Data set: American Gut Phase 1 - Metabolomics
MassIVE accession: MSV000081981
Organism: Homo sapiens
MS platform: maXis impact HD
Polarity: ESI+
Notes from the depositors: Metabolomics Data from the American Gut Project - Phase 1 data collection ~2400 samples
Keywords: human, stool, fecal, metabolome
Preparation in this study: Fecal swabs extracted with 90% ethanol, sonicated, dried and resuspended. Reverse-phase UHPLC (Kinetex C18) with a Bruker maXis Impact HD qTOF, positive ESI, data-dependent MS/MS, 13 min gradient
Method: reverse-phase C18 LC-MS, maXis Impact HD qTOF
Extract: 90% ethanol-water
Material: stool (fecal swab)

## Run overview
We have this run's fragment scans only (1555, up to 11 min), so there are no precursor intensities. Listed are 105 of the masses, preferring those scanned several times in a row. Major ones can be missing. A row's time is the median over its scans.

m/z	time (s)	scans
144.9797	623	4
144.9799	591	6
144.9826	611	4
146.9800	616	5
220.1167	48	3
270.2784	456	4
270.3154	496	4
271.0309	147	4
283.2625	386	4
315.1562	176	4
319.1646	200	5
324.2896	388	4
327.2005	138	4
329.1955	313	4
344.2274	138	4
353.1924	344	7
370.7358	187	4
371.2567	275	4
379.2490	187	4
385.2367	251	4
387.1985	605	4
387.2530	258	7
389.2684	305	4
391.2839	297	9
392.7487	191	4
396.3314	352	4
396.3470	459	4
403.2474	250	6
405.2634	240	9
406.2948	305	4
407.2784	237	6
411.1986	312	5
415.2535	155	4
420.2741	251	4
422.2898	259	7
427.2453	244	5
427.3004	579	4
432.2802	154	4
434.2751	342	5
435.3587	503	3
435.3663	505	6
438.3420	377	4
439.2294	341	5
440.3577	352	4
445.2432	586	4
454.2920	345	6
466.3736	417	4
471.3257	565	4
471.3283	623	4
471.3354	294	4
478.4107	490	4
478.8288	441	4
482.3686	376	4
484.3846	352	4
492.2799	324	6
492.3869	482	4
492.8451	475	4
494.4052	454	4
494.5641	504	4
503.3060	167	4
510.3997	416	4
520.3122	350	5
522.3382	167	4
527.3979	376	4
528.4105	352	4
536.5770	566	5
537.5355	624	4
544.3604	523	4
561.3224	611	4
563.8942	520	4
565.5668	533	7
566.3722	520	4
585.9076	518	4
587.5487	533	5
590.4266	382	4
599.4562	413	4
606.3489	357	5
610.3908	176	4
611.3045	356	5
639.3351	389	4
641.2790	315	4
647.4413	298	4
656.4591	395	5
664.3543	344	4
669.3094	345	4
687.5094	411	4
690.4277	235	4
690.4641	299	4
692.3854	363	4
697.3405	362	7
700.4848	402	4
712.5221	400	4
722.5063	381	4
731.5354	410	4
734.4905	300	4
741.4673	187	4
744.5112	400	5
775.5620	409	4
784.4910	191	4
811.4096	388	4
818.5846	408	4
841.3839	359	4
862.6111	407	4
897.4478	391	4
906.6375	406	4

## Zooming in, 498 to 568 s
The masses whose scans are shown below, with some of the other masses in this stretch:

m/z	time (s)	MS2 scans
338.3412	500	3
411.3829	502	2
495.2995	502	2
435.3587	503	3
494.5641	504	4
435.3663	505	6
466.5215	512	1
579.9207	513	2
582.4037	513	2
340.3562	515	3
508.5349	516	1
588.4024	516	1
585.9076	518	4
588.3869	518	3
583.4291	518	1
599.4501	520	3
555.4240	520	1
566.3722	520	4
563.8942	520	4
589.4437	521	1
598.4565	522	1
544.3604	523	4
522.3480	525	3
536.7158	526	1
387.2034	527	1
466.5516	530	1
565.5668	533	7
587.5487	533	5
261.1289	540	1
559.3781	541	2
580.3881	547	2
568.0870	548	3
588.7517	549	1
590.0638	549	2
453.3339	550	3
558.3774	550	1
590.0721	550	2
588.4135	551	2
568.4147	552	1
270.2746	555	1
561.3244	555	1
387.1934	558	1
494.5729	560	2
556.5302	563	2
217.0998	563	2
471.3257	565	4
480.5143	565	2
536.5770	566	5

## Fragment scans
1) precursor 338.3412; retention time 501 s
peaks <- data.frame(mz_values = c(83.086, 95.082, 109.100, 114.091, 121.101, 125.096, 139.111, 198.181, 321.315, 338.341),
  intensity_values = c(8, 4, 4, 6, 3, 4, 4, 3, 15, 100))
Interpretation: Likely the lipid FA 22:1 amide (C22H43NO, [M+H]+).
Peak formulas, by exact mass:
- m/z 83.086 C6H11+
- m/z 109.100 C8H13+
- m/z 114.091 C6H12NO+
- m/z 121.101 C9H13+
- m/z 125.096 C8H13O+
- m/z 139.111 C9H15O+
- m/z 321.315 C22H41O+
- m/z 338.341 C22H44NO+ (precursor)

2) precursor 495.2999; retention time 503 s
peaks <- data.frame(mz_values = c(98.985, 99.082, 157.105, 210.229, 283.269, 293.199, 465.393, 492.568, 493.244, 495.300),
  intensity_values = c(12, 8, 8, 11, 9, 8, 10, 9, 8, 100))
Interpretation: Composition C29H45NaO3P+; not identified further. Another ion of the same compound would help confirm this.

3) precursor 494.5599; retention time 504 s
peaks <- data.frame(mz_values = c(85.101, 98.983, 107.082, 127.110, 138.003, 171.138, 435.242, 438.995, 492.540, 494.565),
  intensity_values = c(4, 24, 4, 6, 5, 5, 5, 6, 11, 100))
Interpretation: Low-mass fragments fit 171.138 C10H19O2+, 85.101 C6H13+. Formula: undetermined. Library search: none.

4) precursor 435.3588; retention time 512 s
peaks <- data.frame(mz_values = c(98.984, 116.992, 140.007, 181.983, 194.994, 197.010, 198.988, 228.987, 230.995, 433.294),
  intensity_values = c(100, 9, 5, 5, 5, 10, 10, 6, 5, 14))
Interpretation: Tentatively Tris(2-ethylhexyl)phosphate, CCCCC(CC)COP(=O)(OCC(CC)CCCC)OCC(CC)CCCC (C24H51O4P, [M+H]+). Class: Organic phosphoric acids and derivatives.
Structure candidates for C24H51O4P [M+H]+, most likely first:
- Tris(2-ethylhexyl)phosphate, CCCCC(CC)COP(=O)(OCC(CC)CCCC)OCC(CC)CCCC (0.63)
- dodecyl dihexyl phosphate, CCCCCCCCCCCCOP(=O)(OCCCCCC)OCCCCCC (0.08)
- trioctyl phosphate, CCCCCCCCOP(=O)(OCCCCCCCC)OCCCCCCCC (0.06)
- didodecyl hydrogen phosphate, CCCCCCCCCCCCOP(=O)(O)OCCCCCCCCCCCC (0.03)
- something else (0.20)
Peak formulas, by exact mass:
- m/z 98.984 H4O4P+

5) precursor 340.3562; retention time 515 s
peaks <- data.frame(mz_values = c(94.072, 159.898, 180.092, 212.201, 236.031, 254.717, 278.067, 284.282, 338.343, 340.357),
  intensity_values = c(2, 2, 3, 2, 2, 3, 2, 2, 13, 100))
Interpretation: Composition C22H46NO+; not identified further. This scan alone may not settle the call.

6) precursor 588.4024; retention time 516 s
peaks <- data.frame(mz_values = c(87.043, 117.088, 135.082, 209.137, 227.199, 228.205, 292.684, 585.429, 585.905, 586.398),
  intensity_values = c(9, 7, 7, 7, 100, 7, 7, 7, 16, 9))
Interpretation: Low-mass fragments fit 87.043 C4H7O2+. Formula: undetermined. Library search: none.

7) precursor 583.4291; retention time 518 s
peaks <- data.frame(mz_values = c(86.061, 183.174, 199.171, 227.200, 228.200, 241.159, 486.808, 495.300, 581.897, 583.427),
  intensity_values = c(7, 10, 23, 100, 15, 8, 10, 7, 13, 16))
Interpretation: [M+K]+ of C32H64O6; a weak lead is 2-[2-[2-(2-dodecoxyethoxy)ethoxy]ethoxy]ethyl dodecanoate, CCCCCCCCCCCCOCCOCCOCCOCCOC(=O)CCCCCCCCCCC or something close to it. This scan alone may not settle the call.
Peak formulas, by exact mass:
- m/z 183.174 C12H23O+
- m/z 227.200 C14H27O2+
- m/z 583.427 C32H64KO6+ (precursor)

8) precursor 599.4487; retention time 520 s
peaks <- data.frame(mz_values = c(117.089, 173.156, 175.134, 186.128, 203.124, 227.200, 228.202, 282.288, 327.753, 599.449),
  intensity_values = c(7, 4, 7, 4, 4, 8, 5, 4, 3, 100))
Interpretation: Tentative composition C32H64NaO8+. Another ion of the same compound would help confirm this.

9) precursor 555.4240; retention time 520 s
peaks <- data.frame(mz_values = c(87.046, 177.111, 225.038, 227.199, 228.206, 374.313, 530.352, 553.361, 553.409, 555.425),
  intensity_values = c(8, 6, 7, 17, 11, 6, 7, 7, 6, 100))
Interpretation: Tentative composition C30H60NaO7+. This scan alone may not settle the call.

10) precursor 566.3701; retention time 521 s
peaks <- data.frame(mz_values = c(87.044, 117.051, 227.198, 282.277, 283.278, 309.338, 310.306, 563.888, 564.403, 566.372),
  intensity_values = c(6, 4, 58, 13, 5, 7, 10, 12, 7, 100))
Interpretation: Low-mass fragments fit 87.044 C4H7O2+. Formula: undetermined. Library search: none.

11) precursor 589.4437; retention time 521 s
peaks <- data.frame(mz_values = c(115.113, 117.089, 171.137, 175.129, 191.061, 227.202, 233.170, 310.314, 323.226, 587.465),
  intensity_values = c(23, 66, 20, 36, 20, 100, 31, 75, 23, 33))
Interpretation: Tentative composition C36H61O6+. This scan alone may not settle the call.

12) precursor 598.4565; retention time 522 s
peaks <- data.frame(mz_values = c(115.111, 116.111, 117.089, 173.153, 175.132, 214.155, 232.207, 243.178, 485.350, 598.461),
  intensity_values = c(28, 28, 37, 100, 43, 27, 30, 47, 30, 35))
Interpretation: Tentative composition C30H64NO10+. This scan alone may not settle the call.

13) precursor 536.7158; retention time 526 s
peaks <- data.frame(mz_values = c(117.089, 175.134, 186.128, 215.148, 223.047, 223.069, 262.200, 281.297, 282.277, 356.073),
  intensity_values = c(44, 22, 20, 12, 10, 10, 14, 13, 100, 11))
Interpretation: Formula: undetermined. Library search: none.

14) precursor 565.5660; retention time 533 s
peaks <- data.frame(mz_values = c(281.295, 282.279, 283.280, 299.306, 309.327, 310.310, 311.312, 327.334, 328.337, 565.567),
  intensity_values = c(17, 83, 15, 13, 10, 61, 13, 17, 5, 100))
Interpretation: [M+H]+ of C36H72N2O2; probably N-[2-(hexadecanoylamino)ethyl]octadecanamide, CCCCCCCCCCCCCCCCCC(=O)NCCNC(=O)CCCCCCCCCCCCCCC or a near isomer. Class: Fatty Acyls.
Peak formulas, by exact mass:
- m/z 281.295 C18H37N2+
- m/z 282.279 C18H36NO+
- m/z 299.306 C18H39N2O+
- m/z 309.327 C20H41N2+
- m/z 310.310 C20H40NO+
- m/z 565.567 C36H73N2O2+ (precursor)

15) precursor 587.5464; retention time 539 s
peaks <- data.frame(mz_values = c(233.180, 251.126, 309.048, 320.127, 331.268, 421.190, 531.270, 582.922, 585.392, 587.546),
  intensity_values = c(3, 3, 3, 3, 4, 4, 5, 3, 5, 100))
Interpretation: Appears at about the same time as scan 14, and the two masses fit one molecule, C36H72N2O2, as [M+H]+ there and [M+Na]+ here. The ion is then C36H72N2NaO2+.

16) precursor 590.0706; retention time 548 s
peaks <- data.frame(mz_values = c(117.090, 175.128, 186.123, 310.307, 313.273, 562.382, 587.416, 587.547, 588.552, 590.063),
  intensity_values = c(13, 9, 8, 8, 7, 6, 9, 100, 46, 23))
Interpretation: Likely inorganic or metal-containing ion.

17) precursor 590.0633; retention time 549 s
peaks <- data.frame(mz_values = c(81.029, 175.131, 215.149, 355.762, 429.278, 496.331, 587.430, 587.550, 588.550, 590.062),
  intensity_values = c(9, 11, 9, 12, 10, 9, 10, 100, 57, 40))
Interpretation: Likely inorganic or metal-containing ion. This scan alone may not settle the call.

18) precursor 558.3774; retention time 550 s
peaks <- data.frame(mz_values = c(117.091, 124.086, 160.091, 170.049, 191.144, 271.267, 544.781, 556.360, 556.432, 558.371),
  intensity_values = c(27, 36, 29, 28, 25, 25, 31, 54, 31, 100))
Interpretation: Low-mass fragments fit 117.091 C6H13O2+. Formula: undetermined. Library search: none.

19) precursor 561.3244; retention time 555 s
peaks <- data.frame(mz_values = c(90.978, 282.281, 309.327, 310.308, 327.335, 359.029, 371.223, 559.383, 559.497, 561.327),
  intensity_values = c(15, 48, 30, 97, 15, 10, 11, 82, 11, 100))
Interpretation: Formula: undetermined. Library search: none.

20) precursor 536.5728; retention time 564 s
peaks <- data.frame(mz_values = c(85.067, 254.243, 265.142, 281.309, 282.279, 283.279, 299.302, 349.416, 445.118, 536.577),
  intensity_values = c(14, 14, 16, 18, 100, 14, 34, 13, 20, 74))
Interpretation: Tentative composition C36H74NO+. This scan alone may not settle the call.

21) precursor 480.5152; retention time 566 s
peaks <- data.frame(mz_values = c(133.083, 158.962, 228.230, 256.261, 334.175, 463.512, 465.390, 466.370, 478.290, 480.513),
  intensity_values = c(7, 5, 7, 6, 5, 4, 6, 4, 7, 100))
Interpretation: Tentative composition C32H66NO+. This scan alone may not settle the call.

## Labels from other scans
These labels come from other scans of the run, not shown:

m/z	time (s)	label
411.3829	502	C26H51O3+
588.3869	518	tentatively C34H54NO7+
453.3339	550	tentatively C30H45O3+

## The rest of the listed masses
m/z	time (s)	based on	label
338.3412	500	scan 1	likely FA 22:1 amide, C22H43NO [M+H]+, usually a lab contaminant
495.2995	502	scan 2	probably C29H45NaO3P+
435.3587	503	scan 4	tentatively Tris(2-ethylhexyl)phosphate, C24H51O4P [M+H]+, usually a lab contaminant
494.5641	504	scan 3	no label
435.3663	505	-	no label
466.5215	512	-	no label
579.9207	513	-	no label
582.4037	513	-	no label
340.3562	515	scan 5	probably C22H46NO+
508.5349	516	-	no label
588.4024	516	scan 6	no label
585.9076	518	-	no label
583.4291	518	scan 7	tentatively 2-[2-[2-(2-dodecoxyethoxy)ethoxy]ethoxy]ethyl dodecanoate or an isomer, C32H64O6 [M+K]+, usually a lab contaminant
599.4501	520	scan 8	tentatively C32H64NaO8+
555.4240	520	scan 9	tentatively C30H60NaO7+
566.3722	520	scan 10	no label
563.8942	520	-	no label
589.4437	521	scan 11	tentatively C36H61O6+
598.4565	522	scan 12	tentatively C30H64NO10+
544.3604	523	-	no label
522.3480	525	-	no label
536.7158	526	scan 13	no label
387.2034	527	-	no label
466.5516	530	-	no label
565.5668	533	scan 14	likely N-[2-(hexadecanoylamino)ethyl]octadecanamide or an isomer, C36H72N2O2 [M+H]+, usually a lab contaminant
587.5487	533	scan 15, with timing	probably [M+Na]+ of the molecule that gives 565.5668 (likely N-[2-(hexadecanoylamino)ethyl]octadecanamide or an isomer), usually a lab contaminant
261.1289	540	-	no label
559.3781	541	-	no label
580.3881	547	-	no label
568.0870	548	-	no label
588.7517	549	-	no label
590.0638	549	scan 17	probably an inorganic or metal-containing ion
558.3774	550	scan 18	no label
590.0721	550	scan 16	probably an inorganic or metal-containing ion
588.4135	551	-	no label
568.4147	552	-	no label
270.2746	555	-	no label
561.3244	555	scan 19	no label
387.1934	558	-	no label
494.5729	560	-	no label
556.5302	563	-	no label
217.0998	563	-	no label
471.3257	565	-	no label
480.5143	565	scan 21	tentatively C32H66NO+
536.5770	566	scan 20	tentatively C36H74NO+

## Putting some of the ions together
- At 533 s, 2 masses probably come from one molecule, likely N-[2-(hexadecanoylamino)ethyl]octadecanamide or an isomer (C36H72N2O2), usually a lab contaminant: 565.5668 [M+H]+ and 587.5487 [M+Na]+.